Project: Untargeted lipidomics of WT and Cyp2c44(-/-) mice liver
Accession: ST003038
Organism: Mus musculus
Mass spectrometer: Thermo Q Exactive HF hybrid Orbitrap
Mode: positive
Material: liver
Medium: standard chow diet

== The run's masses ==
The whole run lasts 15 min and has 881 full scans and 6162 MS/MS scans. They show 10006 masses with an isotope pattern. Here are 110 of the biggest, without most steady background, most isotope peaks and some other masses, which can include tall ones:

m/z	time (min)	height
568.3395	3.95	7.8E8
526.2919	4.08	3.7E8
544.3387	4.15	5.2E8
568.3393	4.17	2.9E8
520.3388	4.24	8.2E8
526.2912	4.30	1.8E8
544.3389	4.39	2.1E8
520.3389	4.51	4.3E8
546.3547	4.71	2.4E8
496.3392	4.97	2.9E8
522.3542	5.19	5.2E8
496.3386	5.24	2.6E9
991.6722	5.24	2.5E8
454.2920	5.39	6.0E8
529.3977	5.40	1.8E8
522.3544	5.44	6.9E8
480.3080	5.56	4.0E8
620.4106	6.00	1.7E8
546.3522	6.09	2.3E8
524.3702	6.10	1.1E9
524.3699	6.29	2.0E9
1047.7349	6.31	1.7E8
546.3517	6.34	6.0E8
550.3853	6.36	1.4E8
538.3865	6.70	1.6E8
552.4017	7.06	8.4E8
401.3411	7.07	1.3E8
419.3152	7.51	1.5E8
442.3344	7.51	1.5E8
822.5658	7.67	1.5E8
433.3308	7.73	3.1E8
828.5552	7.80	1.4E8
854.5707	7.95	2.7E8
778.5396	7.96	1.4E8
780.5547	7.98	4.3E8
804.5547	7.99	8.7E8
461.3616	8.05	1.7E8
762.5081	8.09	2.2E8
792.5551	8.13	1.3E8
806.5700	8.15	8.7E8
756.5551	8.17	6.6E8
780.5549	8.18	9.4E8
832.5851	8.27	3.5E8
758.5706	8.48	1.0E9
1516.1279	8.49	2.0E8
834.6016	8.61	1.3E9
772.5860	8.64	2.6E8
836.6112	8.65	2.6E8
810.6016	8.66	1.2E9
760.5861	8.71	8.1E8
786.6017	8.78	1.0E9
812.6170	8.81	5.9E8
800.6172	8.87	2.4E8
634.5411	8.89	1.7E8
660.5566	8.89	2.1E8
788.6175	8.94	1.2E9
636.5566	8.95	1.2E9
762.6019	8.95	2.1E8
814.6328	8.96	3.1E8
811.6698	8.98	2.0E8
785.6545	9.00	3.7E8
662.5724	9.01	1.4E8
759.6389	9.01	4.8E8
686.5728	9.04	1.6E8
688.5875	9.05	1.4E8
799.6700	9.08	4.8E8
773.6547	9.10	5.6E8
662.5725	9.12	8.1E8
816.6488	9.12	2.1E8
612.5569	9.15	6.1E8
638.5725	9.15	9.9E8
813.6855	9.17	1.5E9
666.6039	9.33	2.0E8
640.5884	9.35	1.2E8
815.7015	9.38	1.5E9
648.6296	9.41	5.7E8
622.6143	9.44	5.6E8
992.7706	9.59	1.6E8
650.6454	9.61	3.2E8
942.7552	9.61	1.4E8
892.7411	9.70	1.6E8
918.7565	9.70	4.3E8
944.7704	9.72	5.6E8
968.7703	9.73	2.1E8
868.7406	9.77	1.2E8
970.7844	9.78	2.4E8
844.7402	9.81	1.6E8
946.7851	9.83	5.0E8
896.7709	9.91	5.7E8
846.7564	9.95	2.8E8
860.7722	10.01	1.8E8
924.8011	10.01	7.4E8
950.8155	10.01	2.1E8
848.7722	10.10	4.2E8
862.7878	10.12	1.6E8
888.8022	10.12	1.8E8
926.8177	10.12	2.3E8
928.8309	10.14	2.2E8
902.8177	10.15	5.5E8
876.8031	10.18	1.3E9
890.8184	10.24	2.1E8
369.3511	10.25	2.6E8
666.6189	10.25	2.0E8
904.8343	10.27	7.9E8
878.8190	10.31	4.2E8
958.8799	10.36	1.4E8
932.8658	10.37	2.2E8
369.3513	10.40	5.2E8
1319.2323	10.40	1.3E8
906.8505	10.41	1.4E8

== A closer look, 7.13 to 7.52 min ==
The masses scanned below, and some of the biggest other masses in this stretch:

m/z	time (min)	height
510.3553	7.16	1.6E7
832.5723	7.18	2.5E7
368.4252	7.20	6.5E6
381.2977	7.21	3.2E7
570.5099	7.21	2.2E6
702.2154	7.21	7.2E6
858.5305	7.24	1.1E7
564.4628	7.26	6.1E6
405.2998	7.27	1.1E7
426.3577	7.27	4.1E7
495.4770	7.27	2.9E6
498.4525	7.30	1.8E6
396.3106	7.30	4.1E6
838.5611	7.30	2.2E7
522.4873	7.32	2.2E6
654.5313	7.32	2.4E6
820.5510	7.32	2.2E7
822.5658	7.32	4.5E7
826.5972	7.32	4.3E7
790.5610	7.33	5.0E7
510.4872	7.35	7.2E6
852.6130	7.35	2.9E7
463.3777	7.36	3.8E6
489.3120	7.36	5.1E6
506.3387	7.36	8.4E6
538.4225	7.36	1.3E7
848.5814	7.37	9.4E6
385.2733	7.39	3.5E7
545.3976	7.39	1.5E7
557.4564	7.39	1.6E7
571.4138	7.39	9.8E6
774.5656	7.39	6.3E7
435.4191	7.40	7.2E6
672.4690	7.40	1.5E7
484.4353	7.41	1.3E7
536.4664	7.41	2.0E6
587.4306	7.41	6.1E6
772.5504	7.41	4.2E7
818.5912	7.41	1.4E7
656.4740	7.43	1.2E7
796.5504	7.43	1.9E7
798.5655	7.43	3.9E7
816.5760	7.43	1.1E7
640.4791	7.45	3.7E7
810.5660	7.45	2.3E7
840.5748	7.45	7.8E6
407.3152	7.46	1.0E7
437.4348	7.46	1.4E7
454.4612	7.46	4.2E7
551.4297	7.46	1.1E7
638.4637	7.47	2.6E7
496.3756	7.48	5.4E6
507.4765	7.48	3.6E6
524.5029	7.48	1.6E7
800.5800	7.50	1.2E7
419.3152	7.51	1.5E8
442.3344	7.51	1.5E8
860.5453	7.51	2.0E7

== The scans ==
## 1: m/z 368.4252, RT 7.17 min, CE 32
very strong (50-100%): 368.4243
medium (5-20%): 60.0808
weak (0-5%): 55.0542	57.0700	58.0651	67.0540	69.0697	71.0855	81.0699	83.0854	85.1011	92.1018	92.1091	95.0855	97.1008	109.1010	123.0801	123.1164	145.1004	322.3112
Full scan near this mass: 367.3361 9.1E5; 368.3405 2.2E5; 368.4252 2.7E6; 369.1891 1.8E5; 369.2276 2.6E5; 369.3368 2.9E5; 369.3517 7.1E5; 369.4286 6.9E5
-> Likely docosyl(trimethyl)azanium, CCCCCCCCCCCCCCCCCCCCCC[N+](C)(C)C or a close isomer (C25H54N, [M]+). Likely class: Organonitrogen compounds.
Peaks:
- 55.0542 C4H7+
- 57.0700 C4H9+
- 58.0651 C3H8N+
- 60.0808 C3H10N+
- 69.0697 C5H9+
- 71.0855 C5H11+
- 83.0854 C6H11+
- 85.1011 C6H13+
- 97.1008 C7H13+
- 368.4243 C25H54N+ precursor

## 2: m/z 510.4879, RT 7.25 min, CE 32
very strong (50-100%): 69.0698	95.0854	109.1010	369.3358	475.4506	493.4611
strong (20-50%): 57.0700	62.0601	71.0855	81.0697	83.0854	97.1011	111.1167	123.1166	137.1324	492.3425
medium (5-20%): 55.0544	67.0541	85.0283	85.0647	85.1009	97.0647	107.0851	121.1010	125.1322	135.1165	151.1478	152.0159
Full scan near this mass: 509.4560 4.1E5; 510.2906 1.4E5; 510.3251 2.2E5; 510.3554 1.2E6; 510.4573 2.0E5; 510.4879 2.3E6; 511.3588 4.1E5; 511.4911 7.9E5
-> Composition C32H64NO3+; not identified further.
Peaks:
- 55.0544 C4H7+
- 57.0700 C4H9+
- 67.0541 C5H7+
- 69.0698 C5H9+
- 71.0855 C5H11+
- 81.0697 C6H9+
- 83.0854 C6H11+
- 85.0283 C4H5O2+
- 85.0647 C5H9O+
- 85.1009 C6H13+
- 95.0854 C7H11+
- 97.0647 C6H9O+
- 97.1011 C7H13+
- 107.0851 C8H11+
- 109.1010 C8H13+
- 111.1167 C8H15+
- 125.1322 C9H17+
- 135.1165 C10H15+
- 137.1324 C10H17+
- 151.1478 C11H19+
- 369.3358 C23H45O3+ (C9H19N lost)
- 475.4506 C32H59O2+ (H2O + NH3 lost)
- 493.4611 C32H61O3+ (NH3 lost)

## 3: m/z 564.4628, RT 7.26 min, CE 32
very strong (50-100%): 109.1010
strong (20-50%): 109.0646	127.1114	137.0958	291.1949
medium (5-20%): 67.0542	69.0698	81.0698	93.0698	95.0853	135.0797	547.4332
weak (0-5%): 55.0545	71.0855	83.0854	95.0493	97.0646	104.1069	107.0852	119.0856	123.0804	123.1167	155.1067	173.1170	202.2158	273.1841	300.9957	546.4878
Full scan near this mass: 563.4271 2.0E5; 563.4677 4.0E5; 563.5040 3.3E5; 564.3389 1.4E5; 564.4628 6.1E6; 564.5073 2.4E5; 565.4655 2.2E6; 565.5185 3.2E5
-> Formula only (level 4): C34H58O5, [M+NH4]+.
Peaks:
- 67.0542 C5H7+
- 69.0698 C5H9+
- 81.0698 C6H9+
- 93.0698 C7H9+
- 95.0853 C7H11+
- 109.0646 C7H9O+
- 109.1010 C8H13+
- 119.0856 C9H11+
- 127.1114 C8H15O+
- 135.0797 C9H11O+
- 137.0958 C9H13O+
- 155.1067 C9H15O2+
- 173.1170 C9H17O3+
- 202.2158 C12H28NO+
- 291.1949 C18H27O3+
- 547.4332 C34H59O5+ (NH3 lost)

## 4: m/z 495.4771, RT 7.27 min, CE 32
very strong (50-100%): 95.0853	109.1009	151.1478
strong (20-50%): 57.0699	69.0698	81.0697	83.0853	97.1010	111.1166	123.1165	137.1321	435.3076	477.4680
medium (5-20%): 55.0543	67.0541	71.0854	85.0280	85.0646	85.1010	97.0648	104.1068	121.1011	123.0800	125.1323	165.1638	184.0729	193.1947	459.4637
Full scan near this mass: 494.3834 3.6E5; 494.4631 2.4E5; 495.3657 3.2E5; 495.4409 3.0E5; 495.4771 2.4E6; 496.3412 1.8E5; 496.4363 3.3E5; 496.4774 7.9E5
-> Best ion formula, uncertain: C32H63O3+. Another ion of the same compound would help confirm this.
Peaks:
- 55.0543 C4H7+
- 57.0699 C4H9+
- 67.0541 C5H7+
- 69.0698 C5H9+
- 71.0854 C5H11+
- 81.0697 C6H9+
- 83.0853 C6H11+
- 85.0280 C4H5O2+
- 85.0646 C5H9O+
- 85.1010 C6H13+
- 95.0853 C7H11+
- 97.0648 C6H9O+
- 97.1010 C7H13+
- 109.1009 C8H13+
- 111.1166 C8H15+
- 125.1323 C9H17+
- 137.1321 C10H17+
- 151.1478 C11H19+
- 165.1638 C12H21+
- 193.1947 C14H25+
- 477.4680 C32H61O2+ (H2O lost)

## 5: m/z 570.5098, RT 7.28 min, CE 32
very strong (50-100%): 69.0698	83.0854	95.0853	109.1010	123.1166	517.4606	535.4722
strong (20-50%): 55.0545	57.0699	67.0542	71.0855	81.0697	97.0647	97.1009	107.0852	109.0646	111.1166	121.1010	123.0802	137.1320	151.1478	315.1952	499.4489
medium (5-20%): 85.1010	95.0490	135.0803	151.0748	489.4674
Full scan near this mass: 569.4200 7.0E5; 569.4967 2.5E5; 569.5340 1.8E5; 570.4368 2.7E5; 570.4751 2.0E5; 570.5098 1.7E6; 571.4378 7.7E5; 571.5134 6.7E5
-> Likely formula C34H64O5 ([M+NH4]+, ion C34H68NO5+).
Peaks:
- 55.0545 C4H7+
- 57.0699 C4H9+
- 67.0542 C5H7+
- 69.0698 C5H9+
- 71.0855 C5H11+
- 81.0697 C6H9+
- 83.0854 C6H11+
- 85.1010 C6H13+
- 95.0490 C6H7O+
- 95.0853 C7H11+
- 97.0647 C6H9O+
- 97.1009 C7H13+
- 107.0852 C8H11+
- 109.0646 C7H9O+
- 109.1010 C8H13+
- 111.1166 C8H15+
- 135.0803 C9H11O+
- 137.1320 C10H17+
- 151.0748 C9H11O2+
- 151.1478 C11H19+
- 489.4674 C33H61O2+
- 499.4489 C34H59O2+
- 517.4606 C34H61O3+ (2 H2O + NH3 lost)
- 535.4722 C34H63O4+ (H2O + NH3 lost)

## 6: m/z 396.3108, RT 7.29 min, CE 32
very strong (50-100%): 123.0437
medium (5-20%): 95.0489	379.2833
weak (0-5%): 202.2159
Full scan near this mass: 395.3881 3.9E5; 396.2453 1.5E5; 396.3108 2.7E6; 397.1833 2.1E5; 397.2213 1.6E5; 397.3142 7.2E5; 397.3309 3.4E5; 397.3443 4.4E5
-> Likely formula C23H38O4 ([M+NH4]+, ion C23H42NO4+).
Peaks:
- 95.0489 C6H7O+
- 123.0437 C7H7O2+
- 379.2833 C23H39O4+ (NH3 lost)

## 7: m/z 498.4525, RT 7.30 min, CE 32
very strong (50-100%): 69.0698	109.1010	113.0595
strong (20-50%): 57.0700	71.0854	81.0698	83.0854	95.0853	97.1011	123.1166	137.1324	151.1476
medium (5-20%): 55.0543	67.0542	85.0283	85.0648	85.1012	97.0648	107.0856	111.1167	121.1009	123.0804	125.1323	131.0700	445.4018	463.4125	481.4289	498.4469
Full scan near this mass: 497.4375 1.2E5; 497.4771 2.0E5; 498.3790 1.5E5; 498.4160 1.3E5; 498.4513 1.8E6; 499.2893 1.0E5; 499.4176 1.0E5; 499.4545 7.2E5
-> Composition C30H60NO4+; not identified further.
Peaks:
- 55.0543 C4H7+
- 57.0700 C4H9+
- 67.0542 C5H7+
- 69.0698 C5H9+
- 71.0854 C5H11+
- 81.0698 C6H9+
- 83.0854 C6H11+
- 85.0283 C4H5O2+
- 85.0648 C5H9O+
- 85.1012 C6H13+
- 95.0853 C7H11+
- 97.0648 C6H9O+
- 97.1011 C7H13+
- 107.0856 C8H11+
- 109.1010 C8H13+
- 111.1167 C8H15+
- 113.0595 C6H9O2+
- 125.1323 C9H17+
- 131.0700 C6H11O3+
- 137.1324 C10H17+
- 151.1476 C11H19+
- 445.4018 C30H53O2+ (2 H2O + NH3 lost)
- 463.4125 C30H55O3+ (H2O + NH3 lost)
- 498.4469 C30H60NO4+ precursor

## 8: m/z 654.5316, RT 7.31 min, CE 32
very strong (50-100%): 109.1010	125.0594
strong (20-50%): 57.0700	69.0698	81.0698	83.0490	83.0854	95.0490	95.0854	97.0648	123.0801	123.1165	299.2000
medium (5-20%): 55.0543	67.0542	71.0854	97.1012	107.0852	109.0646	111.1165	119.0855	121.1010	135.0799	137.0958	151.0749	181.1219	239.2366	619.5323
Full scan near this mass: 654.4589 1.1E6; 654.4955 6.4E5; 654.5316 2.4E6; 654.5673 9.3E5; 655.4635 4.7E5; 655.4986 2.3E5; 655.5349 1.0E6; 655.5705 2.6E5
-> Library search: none. Tentative formulas, best first: C38H72NO7+, score 0.67. Under C38H72NO7+: peaks explained: 299.2000 C20H27O2+, 239.2366 C16H31O+, 181.1219 C11H17O2+, 151.0749 C9H11O2+, 137.0958 C9H13O+, 135.0799 C9H11O+, 125.0594 C7H9O2+, 119.0855 C9H11+, 111.1165 C8H15+, 109.1010 C8H13+, 109.0646 C7H9O+, 107.0852 C8H11+, 97.1012 C7H13+, 97.0648 C6H9O+, 95.0854 C7H11+, 95.0490 C6H7O+, 83.0854 C6H11+, 83.0490 C5H7O+, 81.0698 C6H9+, 71.0854 C5H11+, 69.0698 C5H9+, 67.0542 C5H7+, 57.0700 C4H9+, 55.0543 C4H7+. The spectrum may be mixed.

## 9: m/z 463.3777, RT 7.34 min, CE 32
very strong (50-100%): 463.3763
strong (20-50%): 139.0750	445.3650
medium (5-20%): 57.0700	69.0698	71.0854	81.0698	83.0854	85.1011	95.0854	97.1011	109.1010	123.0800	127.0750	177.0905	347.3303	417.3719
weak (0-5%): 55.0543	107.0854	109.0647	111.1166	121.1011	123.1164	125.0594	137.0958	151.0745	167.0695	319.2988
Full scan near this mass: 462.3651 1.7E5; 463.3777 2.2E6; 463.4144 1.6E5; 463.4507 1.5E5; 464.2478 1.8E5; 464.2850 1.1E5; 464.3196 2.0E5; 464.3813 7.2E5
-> Composition C29H51O4+; not identified further.
Peaks:
- 55.0543 C4H7+
- 57.0700 C4H9+
- 69.0698 C5H9+
- 71.0854 C5H11+
- 81.0698 C6H9+
- 83.0854 C6H11+
- 85.1011 C6H13+
- 95.0854 C7H11+
- 97.1011 C7H13+
- 107.0854 C8H11+
- 109.0647 C7H9O+
- 109.1010 C8H13+
- 111.1166 C8H15+
- 125.0594 C7H9O2+
- 127.0750 C7H11O2+
- 137.0958 C9H13O+
- 139.0750 C8H11O2+
- 151.0745 C9H11O2+
- 167.0695 C9H11O3+
- 177.0905 C11H13O2+
- 319.2988 C22H39O+ (C7H12O3 lost)
- 347.3303 C24H43O+ (C5H8O3 lost)
- 417.3719 C28H49O2+ (CH2O2 lost)
- 445.3650 C29H49O3+ (H2O lost)
- 463.3763 C29H51O4+ precursor

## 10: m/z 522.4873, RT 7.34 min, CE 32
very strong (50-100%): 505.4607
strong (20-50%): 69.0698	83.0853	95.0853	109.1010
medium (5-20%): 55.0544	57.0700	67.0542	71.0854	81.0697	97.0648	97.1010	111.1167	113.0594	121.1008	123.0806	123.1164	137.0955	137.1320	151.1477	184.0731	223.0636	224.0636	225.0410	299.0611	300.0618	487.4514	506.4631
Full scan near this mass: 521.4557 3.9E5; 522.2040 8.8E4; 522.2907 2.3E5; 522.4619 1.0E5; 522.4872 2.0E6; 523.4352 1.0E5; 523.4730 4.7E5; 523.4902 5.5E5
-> Best ion formula, uncertain: C33H64NO3+. Another ion of the same compound would help confirm this.
Peaks:
- 55.0544 C4H7+
- 57.0700 C4H9+
- 67.0542 C5H7+
- 69.0698 C5H9+
- 71.0854 C5H11+
- 81.0697 C6H9+
- 83.0853 C6H11+
- 95.0853 C7H11+
- 97.0648 C6H9O+
- 97.1010 C7H13+
- 109.1010 C8H13+
- 111.1167 C8H15+
- 113.0594 C6H9O2+
- 137.0955 C9H13O+
- 137.1320 C10H17+
- 151.1477 C11H19+
- 487.4514 C33H59O2+ (H2O + NH3 lost)
- 505.4607 C33H61O3+ (NH3 lost)

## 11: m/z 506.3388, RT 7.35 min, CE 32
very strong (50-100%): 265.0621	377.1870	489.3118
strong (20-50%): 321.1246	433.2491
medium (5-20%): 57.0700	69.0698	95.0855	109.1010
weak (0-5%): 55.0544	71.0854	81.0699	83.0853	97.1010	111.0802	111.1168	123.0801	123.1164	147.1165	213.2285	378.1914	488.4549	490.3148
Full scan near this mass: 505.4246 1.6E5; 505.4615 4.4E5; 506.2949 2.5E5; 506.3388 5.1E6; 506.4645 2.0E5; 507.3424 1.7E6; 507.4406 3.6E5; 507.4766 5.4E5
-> [M+NH4]+ of C29H45O4P; best candidate, uncertain: bis(2,4-ditert-butylphenyl) methyl phosphate, COP(=O)(Oc1ccc(C(C)(C)C)cc1C(C)(C)C)Oc1ccc(C(C)(C)C)cc1C(C)(C)C.
Peaks:
- 57.0700 C4H9+
- 69.0698 C5H9+
- 95.0855 C7H11+
- 109.1010 C8H13+
- 265.0621 C13H14O4P+
- 321.1246 C17H22O4P+ (C12H27N lost)
- 377.1870 C21H30O4P+ (C8H19N lost)
- 433.2491 C25H38O4P+ (C4H11N lost)
- 489.3118 C29H46O4P+ (NH3 lost)
Possible structures for C29H45O4P [M+NH4]+ (probability):
- 0.61 bis(2,4-ditert-butylphenyl) methyl phosphate, COP(=O)(Oc1ccc(C(C)(C)C)cc1C(C)(C)C)Oc1ccc(C(C)(C)C)cc1C(C)(C)C
- 0.39 not listed

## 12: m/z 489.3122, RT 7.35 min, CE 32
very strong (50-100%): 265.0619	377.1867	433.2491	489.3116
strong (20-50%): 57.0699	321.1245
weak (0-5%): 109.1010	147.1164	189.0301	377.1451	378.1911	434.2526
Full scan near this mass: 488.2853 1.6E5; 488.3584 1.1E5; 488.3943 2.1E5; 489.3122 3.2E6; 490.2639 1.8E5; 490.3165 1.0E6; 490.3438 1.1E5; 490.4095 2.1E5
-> Elutes with scan 11, and the two masses fit one molecule, C29H45O4P, as [M+NH4]+ there and [M+H]+ here. That would make the ion C29H46O4P+.
Peaks:
- 57.0699 C4H9+
- 265.0619 C13H14O4P+
- 321.1245 C17H22O4P+ (C12H24 lost)
- 377.1867 C21H30O4P+ (C8H16 lost)
- 433.2491 C25H38O4P+ (C4H8 lost)
- 489.3116 C29H46O4P+ precursor

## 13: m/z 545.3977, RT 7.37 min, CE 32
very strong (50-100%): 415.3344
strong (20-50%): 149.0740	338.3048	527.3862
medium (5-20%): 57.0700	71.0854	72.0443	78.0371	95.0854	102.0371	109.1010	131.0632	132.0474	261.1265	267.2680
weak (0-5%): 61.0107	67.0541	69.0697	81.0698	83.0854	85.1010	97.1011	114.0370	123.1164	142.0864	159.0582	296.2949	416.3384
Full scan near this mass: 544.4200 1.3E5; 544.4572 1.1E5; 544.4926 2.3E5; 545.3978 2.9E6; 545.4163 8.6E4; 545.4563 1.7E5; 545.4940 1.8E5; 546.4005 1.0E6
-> Likely formula C29H56N2O5S ([M+H]+, ion C29H57N2O5S+). Likely class: Fatty Acyls.
Peaks:
- 57.0700 C4H9+
- 71.0854 C5H11+
- 72.0443 C3H6NO+
- 78.0371 C2H8NS+
- 81.0698 C6H9+
- 85.1010 C6H13+
- 95.0854 C7H11+
- 102.0371 C4H8NS+
- 109.1010 C8H13+
- 131.0632 C5H11N2S+
- 132.0474 C5H10NOS+
- 149.0740 C5H13N2OS+
- 267.2680 C18H35O+
- 338.3048 C21H40NO2+
- 415.3344 C23H47N2O2S+ (C6H10O3 lost)
- 527.3862 C29H55N2O4S+ (H2O lost)
Possible structures for C29H56N2O5S [M+H]+ (probability):
- 0.21 CCCCCCCCCCCCCCCCCC(=O)SCCNC(=O)CCNC(=O)C(O)C(C)(C)CO (in silico)
- 0.79 not listed

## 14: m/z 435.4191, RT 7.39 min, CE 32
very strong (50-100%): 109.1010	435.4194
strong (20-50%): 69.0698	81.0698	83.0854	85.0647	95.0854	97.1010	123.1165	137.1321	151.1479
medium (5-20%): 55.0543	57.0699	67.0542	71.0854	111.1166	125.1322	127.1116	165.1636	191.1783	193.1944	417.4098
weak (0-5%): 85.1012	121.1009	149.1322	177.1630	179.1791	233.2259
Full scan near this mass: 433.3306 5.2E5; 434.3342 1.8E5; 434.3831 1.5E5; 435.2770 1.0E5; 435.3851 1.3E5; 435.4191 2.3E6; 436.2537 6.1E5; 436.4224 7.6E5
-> Composition C29H55O2+; not identified further.
Peaks:
- 55.0543 C4H7+
- 57.0699 C4H9+
- 67.0542 C5H7+
- 69.0698 C5H9+
- 71.0854 C5H11+
- 81.0698 C6H9+
- 83.0854 C6H11+
- 85.0647 C5H9O+
- 85.1012 C6H13+
- 95.0854 C7H11+
- 97.1010 C7H13+
- 109.1010 C8H13+
- 111.1166 C8H15+
- 125.1322 C9H17+
- 127.1116 C8H15O+
- 137.1321 C10H17+
- 149.1322 C11H17+
- 151.1479 C11H19+
- 165.1636 C12H21+
- 179.1791 C13H23+
- 191.1783 C14H23+
- 193.1944 C14H25+
- 417.4098 C29H53O+ (H2O lost)
- 435.4194 C29H55O2+ precursor

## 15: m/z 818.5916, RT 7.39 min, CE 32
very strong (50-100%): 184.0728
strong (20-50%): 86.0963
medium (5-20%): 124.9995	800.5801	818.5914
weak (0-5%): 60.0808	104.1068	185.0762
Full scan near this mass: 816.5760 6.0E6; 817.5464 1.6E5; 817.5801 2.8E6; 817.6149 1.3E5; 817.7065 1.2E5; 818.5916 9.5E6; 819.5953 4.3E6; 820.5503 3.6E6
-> A weak lead: PC 36:2;O2, C44H84NO10P, [M+H]+.
Peaks:
- 60.0808 C3H10N+
- 86.0963 C5H12N+
- 124.9995 C2H6O4P+
- 184.0728 C5H15NO4P+
- 800.5801 C44H83NO9P+ (H2O lost)
- 818.5914 C44H85NO10P+ precursor

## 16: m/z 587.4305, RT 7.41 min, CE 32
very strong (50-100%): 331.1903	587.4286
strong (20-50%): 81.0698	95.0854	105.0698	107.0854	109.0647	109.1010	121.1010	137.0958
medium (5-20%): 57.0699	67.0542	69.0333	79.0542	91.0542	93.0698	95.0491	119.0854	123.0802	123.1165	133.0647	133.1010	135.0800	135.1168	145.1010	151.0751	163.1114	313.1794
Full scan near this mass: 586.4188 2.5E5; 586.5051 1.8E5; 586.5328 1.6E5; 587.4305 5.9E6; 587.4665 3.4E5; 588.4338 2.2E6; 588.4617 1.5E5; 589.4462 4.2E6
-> Composition C36H59O6+; not identified further.
Peaks:
- 57.0699 C4H9+
- 67.0542 C5H7+
- 69.0333 C4H5O+
- 79.0542 C6H7+
- 81.0698 C6H9+
- 91.0542 C7H7+
- 93.0698 C7H9+
- 95.0491 C6H7O+
- 95.0854 C7H11+
- 105.0698 C8H9+
- 107.0854 C8H11+
- 109.0647 C7H9O+
- 109.1010 C8H13+
- 119.0854 C9H11+
- 133.0647 C9H9O+
- 133.1010 C10H13+
- 135.0800 C9H11O+
- 135.1168 C10H15+
- 137.0958 C9H13O+
- 145.1010 C11H13+
- 151.0751 C9H11O2+
- 163.1114 C11H15O+
- 313.1794 C20H25O3+
- 331.1903 C20H27O4+
- 587.4286 C36H59O6+ precursor

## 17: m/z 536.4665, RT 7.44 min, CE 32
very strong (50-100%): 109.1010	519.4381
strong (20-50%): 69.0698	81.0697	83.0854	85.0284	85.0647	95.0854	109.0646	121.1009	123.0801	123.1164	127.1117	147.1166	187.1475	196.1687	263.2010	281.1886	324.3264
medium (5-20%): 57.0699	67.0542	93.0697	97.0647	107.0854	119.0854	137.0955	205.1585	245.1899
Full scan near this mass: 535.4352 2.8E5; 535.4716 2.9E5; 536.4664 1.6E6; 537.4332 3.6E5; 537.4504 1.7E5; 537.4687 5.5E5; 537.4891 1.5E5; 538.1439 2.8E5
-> Best ion formula, uncertain: C33H62NO4+.
Peaks:
- 57.0699 C4H9+
- 67.0542 C5H7+
- 69.0698 C5H9+
- 81.0697 C6H9+
- 83.0854 C6H11+
- 85.0284 C4H5O2+
- 85.0647 C5H9O+
- 93.0697 C7H9+
- 95.0854 C7H11+
- 97.0647 C6H9O+
- 107.0854 C8H11+
- 109.0646 C7H9O+
- 109.1010 C8H13+
- 119.0854 C9H11+
- 127.1117 C8H15O+
- 137.0955 C9H13O+
- 147.1166 C11H15+
- 187.1475 C14H19+
- 196.1687 C12H22NO+
- 205.1585 C14H21O+
- 245.1899 C17H25O+
- 263.2010 C17H27O2+
- 281.1886 C20H25O+
- 324.3264 C21H42NO+
- 519.4381 C33H59O4+ (NH3 lost)

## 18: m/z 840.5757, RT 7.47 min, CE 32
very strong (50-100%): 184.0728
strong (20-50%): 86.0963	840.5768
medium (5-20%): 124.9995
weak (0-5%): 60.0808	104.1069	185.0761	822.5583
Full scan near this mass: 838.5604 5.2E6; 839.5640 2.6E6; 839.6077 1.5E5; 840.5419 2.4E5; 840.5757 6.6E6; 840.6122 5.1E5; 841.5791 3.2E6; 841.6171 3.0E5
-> Elutes with scan 15, and together they fit one molecule, C44H84NO10P, as [M+H]+ there and [M+Na]+ here. Going by this scan only: A weak lead: PS 40:4, C46H82NO10P, [M+H]+. The call may need more than this one scan.
Peaks:
- 60.0808 C3H10N+
- 86.0963 C5H12N+
- 124.9995 C2H6O4P+
- 184.0728 C5H15NO4P+
- 840.5768 C46H83NO10P+ precursor

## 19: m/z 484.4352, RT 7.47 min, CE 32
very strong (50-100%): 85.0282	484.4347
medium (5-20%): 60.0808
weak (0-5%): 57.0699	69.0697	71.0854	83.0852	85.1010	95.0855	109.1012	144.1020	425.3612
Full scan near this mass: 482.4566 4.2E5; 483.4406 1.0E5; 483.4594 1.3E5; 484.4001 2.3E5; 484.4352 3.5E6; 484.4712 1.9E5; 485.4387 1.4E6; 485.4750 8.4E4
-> Level 3: CAR 22:0 | C29H57NO4 | [M+H]+. Branching and the place of the chain on the backbone are not determined.
Peaks:
- 60.0808 C3H10N+
- 85.0282 C4H5O2+
- 484.4347 C29H58NO4+ precursor

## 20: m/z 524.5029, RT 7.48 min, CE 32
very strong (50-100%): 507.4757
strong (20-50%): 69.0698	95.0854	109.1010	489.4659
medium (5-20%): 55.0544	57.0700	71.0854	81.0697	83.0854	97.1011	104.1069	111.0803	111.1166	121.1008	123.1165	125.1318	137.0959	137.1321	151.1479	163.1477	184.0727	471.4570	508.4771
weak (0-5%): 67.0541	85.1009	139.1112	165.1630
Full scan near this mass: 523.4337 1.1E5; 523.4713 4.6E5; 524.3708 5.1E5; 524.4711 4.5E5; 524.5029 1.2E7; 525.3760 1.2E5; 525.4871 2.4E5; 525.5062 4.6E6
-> Composition C33H66NO3+; not identified further.
Peaks:
- 55.0544 C4H7+
- 57.0700 C4H9+
- 67.0541 C5H7+
- 69.0698 C5H9+
- 71.0854 C5H11+
- 81.0697 C6H9+
- 83.0854 C6H11+
- 85.1009 C6H13+
- 95.0854 C7H11+
- 97.1011 C7H13+
- 109.1010 C8H13+
- 111.0803 C7H11O+
- 111.1166 C8H15+
- 125.1318 C9H17+
- 137.0959 C9H13O+
- 137.1321 C10H17+
- 139.1112 C9H15O+
- 151.1479 C11H19+
- 163.1477 C12H19+
- 165.1630 C12H21+
- 471.4570 C33H59O+ (2 H2O + NH3 lost)
- 489.4659 C33H61O2+ (H2O + NH3 lost)
- 507.4757 C33H63O3+ (NH3 lost)

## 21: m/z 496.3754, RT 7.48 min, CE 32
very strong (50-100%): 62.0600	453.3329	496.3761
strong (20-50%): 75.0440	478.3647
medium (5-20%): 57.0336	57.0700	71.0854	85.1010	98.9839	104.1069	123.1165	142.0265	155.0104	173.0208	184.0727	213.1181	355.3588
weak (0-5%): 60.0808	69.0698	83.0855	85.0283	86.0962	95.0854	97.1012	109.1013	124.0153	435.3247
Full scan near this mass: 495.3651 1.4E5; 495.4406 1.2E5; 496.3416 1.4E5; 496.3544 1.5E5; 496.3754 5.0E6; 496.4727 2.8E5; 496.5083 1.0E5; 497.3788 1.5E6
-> Composition C25H55NO6P+; not identified further.
Peaks:
- 57.0336 C3H5O+
- 57.0700 C4H9+
- 62.0600 C2H8NO+
- 69.0698 C5H9+
- 71.0854 C5H11+
- 75.0440 C3H7O2+
- 85.1010 C6H13+
- 95.0854 C7H11+
- 97.1012 C7H13+
- 98.9839 H4O4P+
- 104.1069 C5H14NO+
- 109.1013 C8H13+
- 124.0153 C2H7NO3P+
- 142.0265 C2H9NO4P+
- 155.0104 C3H8O5P+
- 173.0208 C3H10O6P+
- 184.0727 C5H15NO4P+
- 435.3247 C23H48O5P+ (C2H7NO lost)
- 453.3329 C23H50O6P+ (C2H5N lost)
- 478.3647 C25H53NO5P+ (H2O lost)
- 496.3761 C25H55NO6P+ precursor

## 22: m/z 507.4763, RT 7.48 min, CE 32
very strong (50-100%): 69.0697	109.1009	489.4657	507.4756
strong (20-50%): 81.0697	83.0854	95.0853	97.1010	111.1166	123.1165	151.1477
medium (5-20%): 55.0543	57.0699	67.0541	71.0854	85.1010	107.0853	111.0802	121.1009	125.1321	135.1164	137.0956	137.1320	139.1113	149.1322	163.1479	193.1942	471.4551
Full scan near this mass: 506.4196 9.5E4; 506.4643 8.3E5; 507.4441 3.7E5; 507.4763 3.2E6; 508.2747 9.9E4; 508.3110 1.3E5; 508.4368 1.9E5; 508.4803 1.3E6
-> Appears at about the same time as scan 20, whose fragments include this mass, so it may be a piece broken off in the ion source. From this scan alone: Composition C33H63O3+; not identified further.
Peaks:
- 55.0543 C4H7+
- 57.0699 C4H9+
- 67.0541 C5H7+
- 69.0697 C5H9+
- 71.0854 C5H11+
- 81.0697 C6H9+
- 83.0854 C6H11+
- 85.1010 C6H13+
- 95.0853 C7H11+
- 97.1010 C7H13+
- 107.0853 C8H11+
- 109.1009 C8H13+
- 111.0802 C7H11O+
- 111.1166 C8H15+
- 125.1321 C9H17+
- 135.1164 C10H15+
- 137.0956 C9H13O+
- 137.1320 C10H17+
- 139.1113 C9H15O+
- 149.1322 C11H17+
- 151.1477 C11H19+
- 163.1479 C12H19+
- 193.1942 C14H25+
- 471.4551 C33H59O+ (2 H2O lost)
- 489.4657 C33H61O2+ (H2O lost)
- 507.4756 C33H63O3+ precursor

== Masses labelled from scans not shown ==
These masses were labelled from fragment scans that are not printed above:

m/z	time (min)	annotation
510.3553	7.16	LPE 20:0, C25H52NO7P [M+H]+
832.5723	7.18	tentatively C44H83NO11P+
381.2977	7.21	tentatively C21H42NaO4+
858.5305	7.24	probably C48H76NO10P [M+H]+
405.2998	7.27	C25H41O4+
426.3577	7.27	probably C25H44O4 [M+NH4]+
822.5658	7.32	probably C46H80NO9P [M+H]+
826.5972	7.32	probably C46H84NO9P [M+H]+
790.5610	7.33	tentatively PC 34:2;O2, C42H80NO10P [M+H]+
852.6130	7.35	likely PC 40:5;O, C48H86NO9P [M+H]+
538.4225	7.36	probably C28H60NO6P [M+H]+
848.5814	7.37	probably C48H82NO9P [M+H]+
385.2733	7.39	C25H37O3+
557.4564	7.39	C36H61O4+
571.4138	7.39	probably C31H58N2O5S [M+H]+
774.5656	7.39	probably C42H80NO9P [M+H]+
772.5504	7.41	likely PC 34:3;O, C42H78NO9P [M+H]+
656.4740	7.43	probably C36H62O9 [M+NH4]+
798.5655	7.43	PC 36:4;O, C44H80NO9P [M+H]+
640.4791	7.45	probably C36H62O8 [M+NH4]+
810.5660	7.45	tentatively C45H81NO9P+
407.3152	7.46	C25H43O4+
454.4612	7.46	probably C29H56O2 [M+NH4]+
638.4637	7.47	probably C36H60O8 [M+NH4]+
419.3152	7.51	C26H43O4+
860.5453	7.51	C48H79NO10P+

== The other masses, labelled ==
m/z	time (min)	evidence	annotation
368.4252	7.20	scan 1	likely docosyl(trimethyl)azanium or an isomer, C25H54N [M]+, usually a lab contaminant
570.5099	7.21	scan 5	probably C34H64O5 [M+NH4]+
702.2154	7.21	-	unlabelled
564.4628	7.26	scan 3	probably C34H58O5 [M+NH4]+
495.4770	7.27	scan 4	tentatively C32H63O3+
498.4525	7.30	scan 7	C30H60NO4+
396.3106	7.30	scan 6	probably C23H38O4 [M+NH4]+
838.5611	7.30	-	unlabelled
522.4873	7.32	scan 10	tentatively C33H64NO3+
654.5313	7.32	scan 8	unlabelled
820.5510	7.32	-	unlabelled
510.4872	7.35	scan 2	C32H64NO3+
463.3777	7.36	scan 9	C29H51O4+
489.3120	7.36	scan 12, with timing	probably [M+H]+ of the molecule that gives 506.3387 (tentatively bis(2,4-ditert-butylphenyl) methyl phosphate), usually a lab contaminant
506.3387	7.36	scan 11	tentatively bis(2,4-ditert-butylphenyl) methyl phosphate, C29H45O4P [M+NH4]+, usually a lab contaminant
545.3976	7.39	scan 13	probably C29H56N2O5S [M+H]+
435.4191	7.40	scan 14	C29H55O2+
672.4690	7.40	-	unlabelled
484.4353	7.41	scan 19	CAR 22:0, C29H57NO4 [M+H]+
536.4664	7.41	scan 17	tentatively C33H62NO4+
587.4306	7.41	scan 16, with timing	probably [M+H-2H2O]+ of the molecule that gives 640.4791 (C36H62O8)
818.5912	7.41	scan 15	tentatively PC 36:2;O2, C44H84NO10P [M+H]+
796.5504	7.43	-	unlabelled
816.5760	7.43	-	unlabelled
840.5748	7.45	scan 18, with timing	tentatively PS 40:4, C46H82NO10P [M+H]+, though it may just be [M+Na]+ of the molecule that gives 818.5912 (tentatively PC 36:2;O2)
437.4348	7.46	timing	probably [M+H]+ of the molecule that gives 454.4612 (C29H56O2)
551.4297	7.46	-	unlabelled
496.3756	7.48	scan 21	C25H55NO6P+
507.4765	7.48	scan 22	C33H63O3+
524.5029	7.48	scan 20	C33H66NO3+
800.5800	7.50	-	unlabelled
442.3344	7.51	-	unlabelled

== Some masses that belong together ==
- At 7.36 min, 2 masses probably come from one molecule, tentatively bis(2,4-ditert-butylphenyl) methyl phosphate (C29H45O4P), usually a lab contaminant: 506.3387 [M+NH4]+ and 489.3120 [M+H]+.
- At 7.45 min, 2 masses probably come from one molecule, C36H62O8: 640.4791 [M+NH4]+ and 587.4306 [M+H-2H2O]+.
- At 7.46 min, 2 masses probably come from one molecule, C29H56O2: 454.4612 [M+NH4]+ and 437.4348 [M+H]+.